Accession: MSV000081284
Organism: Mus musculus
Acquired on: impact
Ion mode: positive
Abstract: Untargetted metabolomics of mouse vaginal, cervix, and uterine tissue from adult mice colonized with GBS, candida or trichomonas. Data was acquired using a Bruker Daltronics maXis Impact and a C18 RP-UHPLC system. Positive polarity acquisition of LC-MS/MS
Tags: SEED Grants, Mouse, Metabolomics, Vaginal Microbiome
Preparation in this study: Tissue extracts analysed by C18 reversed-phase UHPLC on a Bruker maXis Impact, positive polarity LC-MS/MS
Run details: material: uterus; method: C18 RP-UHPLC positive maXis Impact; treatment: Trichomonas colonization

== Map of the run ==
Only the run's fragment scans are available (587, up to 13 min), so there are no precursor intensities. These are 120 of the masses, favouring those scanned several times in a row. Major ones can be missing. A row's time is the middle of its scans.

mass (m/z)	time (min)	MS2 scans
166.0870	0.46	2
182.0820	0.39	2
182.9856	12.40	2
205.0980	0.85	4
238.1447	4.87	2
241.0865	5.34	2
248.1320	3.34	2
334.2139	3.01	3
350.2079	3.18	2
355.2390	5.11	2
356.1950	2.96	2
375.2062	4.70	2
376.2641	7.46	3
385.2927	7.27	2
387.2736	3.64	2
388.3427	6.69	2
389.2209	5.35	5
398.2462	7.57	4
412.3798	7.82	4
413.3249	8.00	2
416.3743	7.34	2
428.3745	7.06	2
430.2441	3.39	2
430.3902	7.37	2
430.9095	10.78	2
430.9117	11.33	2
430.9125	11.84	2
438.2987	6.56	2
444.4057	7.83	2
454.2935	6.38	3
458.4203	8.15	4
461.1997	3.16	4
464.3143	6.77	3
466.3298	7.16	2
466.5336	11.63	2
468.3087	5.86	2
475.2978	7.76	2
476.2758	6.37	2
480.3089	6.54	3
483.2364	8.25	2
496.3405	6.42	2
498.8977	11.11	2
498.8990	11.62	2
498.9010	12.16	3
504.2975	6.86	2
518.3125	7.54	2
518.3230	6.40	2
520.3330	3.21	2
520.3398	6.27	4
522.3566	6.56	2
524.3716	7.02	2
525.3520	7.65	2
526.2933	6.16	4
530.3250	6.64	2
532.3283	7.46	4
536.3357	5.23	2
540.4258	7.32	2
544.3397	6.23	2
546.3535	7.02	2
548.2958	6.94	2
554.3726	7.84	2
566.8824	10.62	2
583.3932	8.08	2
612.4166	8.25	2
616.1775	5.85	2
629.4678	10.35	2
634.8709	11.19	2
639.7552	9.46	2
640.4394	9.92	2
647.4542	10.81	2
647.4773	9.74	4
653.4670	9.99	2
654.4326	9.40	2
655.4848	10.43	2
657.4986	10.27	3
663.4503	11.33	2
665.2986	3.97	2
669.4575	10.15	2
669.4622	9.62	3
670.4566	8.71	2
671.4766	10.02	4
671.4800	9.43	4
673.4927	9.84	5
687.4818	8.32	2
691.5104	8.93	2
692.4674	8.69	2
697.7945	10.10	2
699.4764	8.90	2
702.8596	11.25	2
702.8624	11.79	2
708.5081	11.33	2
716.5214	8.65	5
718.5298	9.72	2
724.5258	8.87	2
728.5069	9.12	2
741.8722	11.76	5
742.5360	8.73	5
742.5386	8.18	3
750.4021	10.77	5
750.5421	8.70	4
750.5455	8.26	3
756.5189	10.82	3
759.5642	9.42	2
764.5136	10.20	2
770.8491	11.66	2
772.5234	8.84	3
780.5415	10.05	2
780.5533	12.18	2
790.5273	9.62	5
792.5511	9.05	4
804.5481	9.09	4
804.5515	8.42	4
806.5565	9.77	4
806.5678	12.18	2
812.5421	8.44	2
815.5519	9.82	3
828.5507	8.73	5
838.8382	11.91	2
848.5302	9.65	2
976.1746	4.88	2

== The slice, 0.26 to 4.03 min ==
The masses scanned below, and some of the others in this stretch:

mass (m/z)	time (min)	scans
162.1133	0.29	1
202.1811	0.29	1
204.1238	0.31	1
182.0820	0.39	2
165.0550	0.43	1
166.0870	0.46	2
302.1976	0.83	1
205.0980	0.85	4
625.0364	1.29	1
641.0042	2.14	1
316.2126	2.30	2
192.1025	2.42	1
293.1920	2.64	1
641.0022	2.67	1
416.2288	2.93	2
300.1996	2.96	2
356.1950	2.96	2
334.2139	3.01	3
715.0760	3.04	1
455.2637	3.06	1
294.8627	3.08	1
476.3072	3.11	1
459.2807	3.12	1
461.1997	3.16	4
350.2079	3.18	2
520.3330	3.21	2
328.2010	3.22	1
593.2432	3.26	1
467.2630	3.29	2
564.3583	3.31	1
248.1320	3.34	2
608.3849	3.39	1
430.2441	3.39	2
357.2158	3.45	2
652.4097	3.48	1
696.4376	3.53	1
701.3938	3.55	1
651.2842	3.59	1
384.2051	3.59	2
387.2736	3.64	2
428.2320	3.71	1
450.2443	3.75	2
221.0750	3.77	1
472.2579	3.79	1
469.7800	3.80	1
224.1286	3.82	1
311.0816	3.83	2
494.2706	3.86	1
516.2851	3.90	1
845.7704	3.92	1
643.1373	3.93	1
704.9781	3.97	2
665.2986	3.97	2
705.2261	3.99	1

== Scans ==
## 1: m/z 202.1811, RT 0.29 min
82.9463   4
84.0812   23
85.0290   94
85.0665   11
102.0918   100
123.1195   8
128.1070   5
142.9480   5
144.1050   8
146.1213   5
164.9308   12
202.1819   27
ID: Likely 4-Hydroxy-1-(2-hydroxyethyl)-2,2,6,6-tetramethylpiperidine, CC1(C)CC(O)CC(C)(C)N1CCO (C11H23NO2, [M+H]+). Likely class: Piperidines.
Annotated peaks:
202.1819 = precursor
128.1070 = C7H14NO+ (loss of C4H10O)
102.0918 = C5H12NO+
85.0290 = C4H5O2+
84.0812 = C5H10N+ tetrahydropyridinium (piperidine type)
Ranked candidates for C11H23NO2 [M+H]+:
4-Hydroxy-1-(2-hydroxyethyl)-2,2,6,6-tetramethylpiperidine, CC1(C)CC(O)CC(C)(C)N1CCO, p=0.76
1-hydroxy-2,2,6-trimethyl-6-propylpiperidin-4-ol, CCCC1(C)CC(O)CC(C)(C)N1O, p=0.03
none of these, p=0.21

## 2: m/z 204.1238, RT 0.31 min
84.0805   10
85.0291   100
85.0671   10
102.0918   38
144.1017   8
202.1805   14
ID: Tentatively Acetylcarnitine, CC(=O)OC(CC(=O)O)C[N+](C)(C)C or a related isomer (C9H18NO4, [M]+).
Annotated peaks:
144.1017 = C7H14NO2+ (loss of C2H4O2)
102.0918 = C5H12NO+
85.0291 = C4H5O2+
84.0805 = C5H10N+

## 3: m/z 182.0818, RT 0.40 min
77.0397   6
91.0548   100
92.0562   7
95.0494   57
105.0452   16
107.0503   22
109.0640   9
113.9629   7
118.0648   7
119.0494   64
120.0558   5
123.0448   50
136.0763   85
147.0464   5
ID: [M+H]+, C9H11NO3, C(N)(Cc1ccc(O)cc1)C(=O)O, Tyrosine [level 2]. Belongs to Organic acids and derivatives > Carboxylic acids and derivatives.
Annotated peaks:
136.0763 = C8H10NO+ tyrosine immonium
123.0448 = C7H7O2+ (loss of C2H5NO)
119.0494 = C8H7O+ (loss of CH5NO2)
118.0648 = C8H8N+ (loss of CH2O2 + H2O)
107.0503 = C7H7O+ hydroxybenzyl
95.0494 = C6H7O+ (loss of C3H5NO2)
91.0548 = C7H7+ benzyl/tropylium
77.0397 = C6H5+ phenyl

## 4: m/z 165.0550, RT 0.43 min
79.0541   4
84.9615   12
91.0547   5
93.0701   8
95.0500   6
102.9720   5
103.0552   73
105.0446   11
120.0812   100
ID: Comes out with scan 3, and the two masses fit one molecule, C9H11NO3, as [M+H]+ there and [M+H-NH3]+ here. Without that clue: Small ions: 105.0446 C6H5N2+, 103.0552 C8H7+, 95.0500 C6H7O+, 93.0701 C7H9+.

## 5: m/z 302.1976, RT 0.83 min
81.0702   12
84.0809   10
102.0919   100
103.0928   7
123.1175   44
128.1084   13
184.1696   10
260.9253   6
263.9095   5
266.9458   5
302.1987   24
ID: [M+H]+ of C15H27NO5; best candidate, uncertain: CC1(C)CC(OC(=O)CCC(=O)O)CC(C)(C)N1CCO.
Annotated peaks:
302.1987 = precursor
184.1696 = C11H22NO+
128.1084 = C7H14NO+
123.1175 = C9H15+
102.0919 = C5H12NO+
84.0809 = C5H10N+
81.0702 = C6H9+
Ranked candidates for C15H27NO5 [M+H]+:
CC1(C)CC(OC(=O)CCC(=O)O)CC(C)(C)N1CCO, p=0.65
CC1(C)CC(O)CC(C)(C)N1CCOC(=O)CCC(=O)O, p=0.05
CCON1C(C)(C)CC(OC(=O)CCC(=O)O)CC1(C)C, p=0.04
CC(O)N1C(C)(C)CC(OC(=O)CCC(=O)O)CC1(C)C, p=0.03
none of these, p=0.23

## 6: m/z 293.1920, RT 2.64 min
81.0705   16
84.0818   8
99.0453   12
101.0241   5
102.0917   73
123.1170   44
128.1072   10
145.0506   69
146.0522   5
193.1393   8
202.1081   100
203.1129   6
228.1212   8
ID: Small ions: 123.1170 C9H15+, 84.0818 C5H10N+, 81.0705 C6H9+.

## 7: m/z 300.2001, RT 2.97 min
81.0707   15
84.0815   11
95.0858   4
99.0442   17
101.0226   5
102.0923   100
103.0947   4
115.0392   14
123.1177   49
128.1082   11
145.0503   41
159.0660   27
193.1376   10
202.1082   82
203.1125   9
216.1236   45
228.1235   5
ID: Probably not a sample metabolite as such: magnesium adduct ion, MgC12H31NO4Na+.

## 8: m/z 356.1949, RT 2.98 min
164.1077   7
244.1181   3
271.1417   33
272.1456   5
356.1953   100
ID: Ion C18H27N3NaO3+, likely [M+Na]+ of C18H27N3O3; structure open. This ion alone may not settle the call.
Annotated peaks:
356.1953 = precursor
271.1417 = C14H20N2NaO2+ (loss of C4H7NO)
164.1077 = C10H14NO+

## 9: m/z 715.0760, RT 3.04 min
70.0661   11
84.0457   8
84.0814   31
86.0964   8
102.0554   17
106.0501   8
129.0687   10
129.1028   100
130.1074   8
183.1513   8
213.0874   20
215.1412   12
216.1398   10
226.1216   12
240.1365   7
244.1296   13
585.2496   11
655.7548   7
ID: Small ions: 129.1028 C6H13N2O+, 106.0501 C3H8NO3+, 102.0554 C4H8NO2+, 86.0964 C5H12N+, 84.0814 C5H10N+, 84.0457 C4H6NO+, 70.0661 C4H8N+. Commonly read as 84.0814 (lysine or pipecolate immonium), though other structures fit.

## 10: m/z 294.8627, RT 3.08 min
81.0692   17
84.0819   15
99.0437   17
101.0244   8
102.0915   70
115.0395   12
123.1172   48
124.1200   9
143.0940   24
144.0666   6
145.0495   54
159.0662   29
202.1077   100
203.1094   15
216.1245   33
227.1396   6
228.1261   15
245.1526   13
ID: Small ions: 84.0819 C5H10N+. Commonly read as 84.0819 (lysine or pipecolate immonium), though other structures fit.

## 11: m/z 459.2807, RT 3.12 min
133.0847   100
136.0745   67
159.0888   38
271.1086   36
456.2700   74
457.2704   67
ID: Ion formula probably C20H43O11+. This scan alone may not settle the call.

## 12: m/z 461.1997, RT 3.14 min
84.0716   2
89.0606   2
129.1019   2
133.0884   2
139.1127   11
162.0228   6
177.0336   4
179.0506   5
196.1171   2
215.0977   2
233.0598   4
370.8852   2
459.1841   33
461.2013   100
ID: Small ions: 139.1127 C9H15O+, 89.0606 C4H9O2+.

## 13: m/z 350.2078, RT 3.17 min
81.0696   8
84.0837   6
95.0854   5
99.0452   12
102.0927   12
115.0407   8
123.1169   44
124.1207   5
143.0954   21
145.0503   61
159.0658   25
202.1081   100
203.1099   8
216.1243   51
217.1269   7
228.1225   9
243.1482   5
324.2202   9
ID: Ion C18H28N3O4+, likely [M+H]+ of C18H27N3O4; structure open. This scan alone may not settle the call.
Annotated peaks:
228.1225 = C11H18NO4+
216.1243 = C10H18NO4+
202.1081 = C9H16NO4+
159.0658 = C7H11O4+
145.0503 = C6H9O4+
123.1169 = C9H15+
99.0452 = C5H7O2+
95.0854 = C7H11+
81.0696 = C6H9+
Ranked candidates for C18H27N3O4 [M+H]+:
Leu-Ala-Phe, CC(C)CC(N)C(=O)NC(C)C(=O)NC(Cc1ccccc1)C(=O)O, p=0.06
Phe-Ala-Ile, CCC(C)C(NC(=O)C(C)NC(=O)C(N)Cc1ccccc1)C(=O)O, p=0.06
Phe-Ile-Ala, CCC(C)C(NC(=O)C(N)Cc1ccccc1)C(=O)NC(C)C(=O)O, p=0.04
Ala-Phe-Leu, CC(C)CC(NC(=O)C(Cc1ccccc1)NC(=O)C(C)N)C(=O)O, p=0.04
Phe-Leu-Ala, CC(C)CC(NC(=O)C(N)Cc1ccccc1)C(=O)NC(C)C(=O)O, p=0.04
none of these, p=0.76

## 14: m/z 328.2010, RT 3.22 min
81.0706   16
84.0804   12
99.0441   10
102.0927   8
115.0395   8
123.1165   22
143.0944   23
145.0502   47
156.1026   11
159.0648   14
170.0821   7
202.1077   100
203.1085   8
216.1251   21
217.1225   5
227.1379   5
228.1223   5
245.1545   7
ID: Small ions: 123.1165 C9H15+, 115.0395 C5H7O3+, 84.0804 C5H10N+, 81.0706 C6H9+.

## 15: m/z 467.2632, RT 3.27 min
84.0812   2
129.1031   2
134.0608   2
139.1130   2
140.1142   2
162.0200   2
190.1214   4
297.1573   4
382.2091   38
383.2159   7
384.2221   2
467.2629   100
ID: Ion formula probably C24H36N4NaO4+. This scan alone may not settle the call.

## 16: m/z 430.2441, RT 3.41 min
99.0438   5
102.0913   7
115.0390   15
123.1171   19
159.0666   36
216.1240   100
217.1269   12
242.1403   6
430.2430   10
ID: Likely COC(=O)CCC(=O)OCCN1C(C)(C)CC(OC(=O)CCC(=O)OC)CC1(C)C (C21H35NO8, [M+H]+). Likely class: Carboxylic acids and derivatives.
Annotated peaks:
430.2430 = precursor
242.1403 = C12H20NO4+
216.1240 = C10H18NO4+
159.0666 = C7H11O4+
123.1171 = C9H15+
115.0390 = C5H7O3+
102.0913 = C5H12NO+
99.0438 = C5H7O2+
Ranked candidates for C21H35NO8 [M+H]+:
COC(=O)CCC(=O)OCCN1C(C)(C)CC(OC(=O)CCC(=O)OC)CC1(C)C, p=0.78
none of these, p=0.22

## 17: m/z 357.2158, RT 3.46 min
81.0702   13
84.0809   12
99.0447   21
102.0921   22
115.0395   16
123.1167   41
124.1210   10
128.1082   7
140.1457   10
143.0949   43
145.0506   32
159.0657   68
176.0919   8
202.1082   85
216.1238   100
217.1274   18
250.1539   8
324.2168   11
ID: Probably not a sample metabolite as such: magnesium adduct ion, MgC17H34N2O2Cl+.

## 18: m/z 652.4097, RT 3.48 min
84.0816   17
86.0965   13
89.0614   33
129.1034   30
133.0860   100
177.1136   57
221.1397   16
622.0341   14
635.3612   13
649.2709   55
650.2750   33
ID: Likely HO-PEG14-OH, OCCOCCOCCOCCOCCOCCOCCOCCOCCOCCOCCOCCOCCOCCO (C28H58O15, [M+NH4]+).
Annotated peaks:
221.1397 = C10H21O5+
177.1136 = C8H17O4+
133.0860 = C6H13O3+
Ranked candidates for C28H58O15 [M+NH4]+:
HO-PEG14-OH, OCCOCCOCCOCCOCCOCCOCCOCCOCCOCCOCCOCCOCCOCCO, p=0.79
none of these, p=0.21

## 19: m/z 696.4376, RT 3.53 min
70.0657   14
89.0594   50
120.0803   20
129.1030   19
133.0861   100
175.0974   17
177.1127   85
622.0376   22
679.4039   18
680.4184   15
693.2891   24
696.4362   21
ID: Ion formula probably C30H66NO16+. Likely class: Organooxygen compounds.
Annotated peaks:
696.4362 = precursor
177.1127 = C8H17O4+
175.0974 = C8H15O4+
133.0861 = C6H13O3+
89.0594 = C4H9O2+

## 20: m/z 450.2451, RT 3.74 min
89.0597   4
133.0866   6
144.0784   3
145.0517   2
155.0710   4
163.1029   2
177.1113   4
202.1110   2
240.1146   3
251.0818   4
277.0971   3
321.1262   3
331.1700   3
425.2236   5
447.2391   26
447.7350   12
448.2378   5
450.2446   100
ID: Small ions: 155.0710 C8H11O3+, 133.0866 C6H13O3+, 89.0597 C4H9O2+. Commonly read as 133.0866 (polyethylene glycol unit), 89.0597 (polyethylene glycol unit), though other structures fit.

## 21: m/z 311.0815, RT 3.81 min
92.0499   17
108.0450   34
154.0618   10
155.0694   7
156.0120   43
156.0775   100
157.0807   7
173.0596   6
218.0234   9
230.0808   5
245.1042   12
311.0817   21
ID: Likely Sulfadimethoxine, COc1cc(NS(=O)(=O)c2ccc(N)cc2)nc(OC)n1 (C12H14N4O4S, [M+H]+). Likely class: Benzene and substituted derivatives.
Annotated peaks:
311.0817 = precursor
245.1042 = C12H13N4O2+ (loss of H2O2S)
218.0234 = C6H8N3O4S+ (loss of C6H7N)
156.0775 = C6H10N3O2+
156.0120 = C6H6NO2S+
154.0618 = C6H8N3O2+
108.0450 = C6H6NO+
92.0499 = C6H6N+
Ranked candidates for C12H14N4O4S [M+H]+:
Sulfadimethoxine, COc1cc(NS(=O)(=O)c2ccc(N)cc2)nc(OC)n1, p=0.79
sulphamoprine, COc1cc(OC)nc(NS(=O)(=O)c2ccc(N)cc2)n1, p=0.09
Sulfadoxine, COc1ncnc(NS(=O)(=O)c2ccc(N)cc2)c1OC, p=0.05
none of these, p=0.07

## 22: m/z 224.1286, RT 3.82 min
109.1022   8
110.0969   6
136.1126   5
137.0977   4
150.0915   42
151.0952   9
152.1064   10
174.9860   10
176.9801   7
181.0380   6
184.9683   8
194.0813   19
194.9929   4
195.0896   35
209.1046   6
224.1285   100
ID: Ion formula probably C12H18NO3+.
Annotated peaks:
224.1285 = precursor
209.1046 = C11H15NO3+•
195.0896 = C10H13NO3+•
194.0813 = C10H12NO3+ (loss of C2H6)
150.0915 = C9H12NO+ (loss of C3H6O2)
136.1126 = C9H14N+ (loss of C3H4O3)
110.0969 = C7H12N+
109.1022 = C8H13+

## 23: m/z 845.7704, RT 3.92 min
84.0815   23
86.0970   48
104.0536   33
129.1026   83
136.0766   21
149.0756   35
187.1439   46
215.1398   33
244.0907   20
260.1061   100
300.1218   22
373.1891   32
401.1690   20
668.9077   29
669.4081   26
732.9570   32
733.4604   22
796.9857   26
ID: Small ions: 136.0766 C8H10NO+, 86.0970 C5H12N+, 84.0815 C5H10N+. Commonly read as 136.0766 (tyrosine immonium), 86.0970 (leucine or isoleucine immonium), 84.0815 (lysine or pipecolate immonium), though other structures fit.

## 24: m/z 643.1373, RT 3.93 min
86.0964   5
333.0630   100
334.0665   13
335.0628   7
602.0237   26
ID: Ion formula probably C24H28N8NaO8S2+.
Annotated peaks:
86.0964 = C5H12N+

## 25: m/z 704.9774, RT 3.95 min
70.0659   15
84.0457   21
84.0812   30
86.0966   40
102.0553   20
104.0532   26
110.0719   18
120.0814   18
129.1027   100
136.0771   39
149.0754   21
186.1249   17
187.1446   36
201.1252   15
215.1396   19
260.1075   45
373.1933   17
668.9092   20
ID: Small ions: 136.0771 C8H10NO+, 120.0814 C8H10N+, 102.0553 C4H8NO2+, 86.0966 C5H12N+, 84.0812 C5H10N+, 84.0457 C4H6NO+, 70.0659 C4H8N+. Commonly read as 136.0771 (tyrosine immonium), 120.0814 (phenylalanine immonium), 86.0966 (leucine or isoleucine immonium), though other structures fit.

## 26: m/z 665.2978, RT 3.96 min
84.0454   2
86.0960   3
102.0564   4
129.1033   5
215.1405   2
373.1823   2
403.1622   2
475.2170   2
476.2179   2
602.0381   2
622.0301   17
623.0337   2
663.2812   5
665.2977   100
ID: Small ions: 129.1033 C6H13N2O+, 86.0960 C5H12N+, 84.0454 C4H6NO+. Commonly read as 86.0960 (leucine or isoleucine immonium), though other structures fit.

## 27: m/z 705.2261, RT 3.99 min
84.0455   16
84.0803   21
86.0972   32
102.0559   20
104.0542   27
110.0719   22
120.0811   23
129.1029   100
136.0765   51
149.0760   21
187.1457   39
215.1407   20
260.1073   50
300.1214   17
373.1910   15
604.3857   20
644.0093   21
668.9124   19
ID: Small ions: 136.0765 C8H10NO+, 129.1029 C6H13N2O+, 120.0811 C8H10N+, 102.0559 C4H8NO2+, 86.0972 C5H12N+, 84.0803 C5H10N+, 84.0455 C4H6NO+. Commonly read as 136.0765 (tyrosine immonium), 120.0811 (phenylalanine immonium), 86.0972 (leucine or isoleucine immonium), though other structures fit.

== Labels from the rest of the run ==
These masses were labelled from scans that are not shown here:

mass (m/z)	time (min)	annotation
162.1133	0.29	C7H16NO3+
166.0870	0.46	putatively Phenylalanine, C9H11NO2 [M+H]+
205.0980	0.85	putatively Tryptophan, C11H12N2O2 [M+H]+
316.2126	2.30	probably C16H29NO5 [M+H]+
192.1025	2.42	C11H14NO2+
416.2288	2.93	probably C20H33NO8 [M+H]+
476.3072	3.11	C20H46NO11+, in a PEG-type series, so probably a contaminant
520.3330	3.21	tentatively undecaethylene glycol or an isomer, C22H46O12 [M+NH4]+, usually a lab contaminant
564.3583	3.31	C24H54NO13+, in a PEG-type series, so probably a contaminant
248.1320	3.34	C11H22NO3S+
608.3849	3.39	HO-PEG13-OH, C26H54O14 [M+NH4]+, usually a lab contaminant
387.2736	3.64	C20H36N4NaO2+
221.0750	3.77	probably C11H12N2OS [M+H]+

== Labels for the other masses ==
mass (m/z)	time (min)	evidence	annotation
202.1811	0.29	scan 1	likely 4-Hydroxy-1-(2-hydroxyethyl)-2,2,6,6-tetramethylpiperidine, C11H23NO2 [M+H]+, usually a lab contaminant
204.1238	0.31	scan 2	tentatively Acetylcarnitine or an isomer, C9H18NO4 [M]+
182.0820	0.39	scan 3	putatively Tyrosine, C9H11NO3 [M+H]+
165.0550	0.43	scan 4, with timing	probably [M+H-NH3]+ of the molecule that gives 182.0820 (putatively Tyrosine)
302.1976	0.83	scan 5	tentatively CC1(C)CC(OC(=O)CCC(=O)O)CC(C)(C)N1CCO, C15H27NO5 [M+H]+, usually a lab contaminant
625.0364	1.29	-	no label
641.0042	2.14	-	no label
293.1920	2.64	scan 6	no label
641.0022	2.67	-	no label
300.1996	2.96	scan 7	probably a magnesium adduct ion
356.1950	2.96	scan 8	probably C18H27N3O3 [M+Na]+
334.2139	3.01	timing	probably [M+H]+ of the molecule that gives 356.1950 (C18H27N3O3)
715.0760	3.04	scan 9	no label
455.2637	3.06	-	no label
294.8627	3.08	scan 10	no label
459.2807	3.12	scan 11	tentatively C20H43O11+
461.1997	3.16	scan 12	no label
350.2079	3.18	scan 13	probably C18H27N3O4 [M+H]+
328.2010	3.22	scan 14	no label
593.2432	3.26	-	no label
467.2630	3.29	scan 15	tentatively C24H36N4NaO4+
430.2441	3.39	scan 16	likely COC(=O)CCC(=O)OCCN1C(C)(C)CC(OC(=O)CCC(=O)OC)CC1(C)C, C21H35NO8 [M+H]+, usually a lab contaminant
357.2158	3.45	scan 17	probably a magnesium adduct ion
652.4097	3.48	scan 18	likely HO-PEG14-OH, C28H58O15 [M+NH4]+, usually a lab contaminant
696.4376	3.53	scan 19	tentatively C30H66NO16+, in a PEG-type series, so probably a contaminant
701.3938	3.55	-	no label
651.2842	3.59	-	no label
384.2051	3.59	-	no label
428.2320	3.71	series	probably a PEG-type polymer or detergent, in a series 44.026 Da apart in neutral mass
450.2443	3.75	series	probably a PEG-type polymer or detergent, in a series 44.026 Da apart in neutral mass
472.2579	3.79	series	probably a PEG-type polymer or detergent, in a series 44.026 Da apart in neutral mass
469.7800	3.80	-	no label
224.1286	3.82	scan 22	tentatively C12H18NO3+
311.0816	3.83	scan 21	likely Sulfadimethoxine, C12H14N4O4S [M+H]+, often an added standard
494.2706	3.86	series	probably a PEG-type polymer or detergent, in a series 44.026 Da apart in neutral mass
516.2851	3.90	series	probably a PEG-type polymer or detergent, in a series 44.026 Da apart in neutral mass
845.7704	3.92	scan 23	no label
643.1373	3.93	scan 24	tentatively C24H28N8NaO8S2+
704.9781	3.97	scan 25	no label
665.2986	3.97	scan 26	no label
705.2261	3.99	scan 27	no label

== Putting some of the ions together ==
- At 0.39 min, 2 masses probably come from one molecule, putatively Tyrosine (C9H11NO3): 182.0820 [M+H]+ and 165.0550 [M+H-NH3]+.
- At 2.96 min, 2 masses probably come from one molecule, C18H27N3O3: 356.1950 [M+Na]+ and 334.2139 [M+H]+.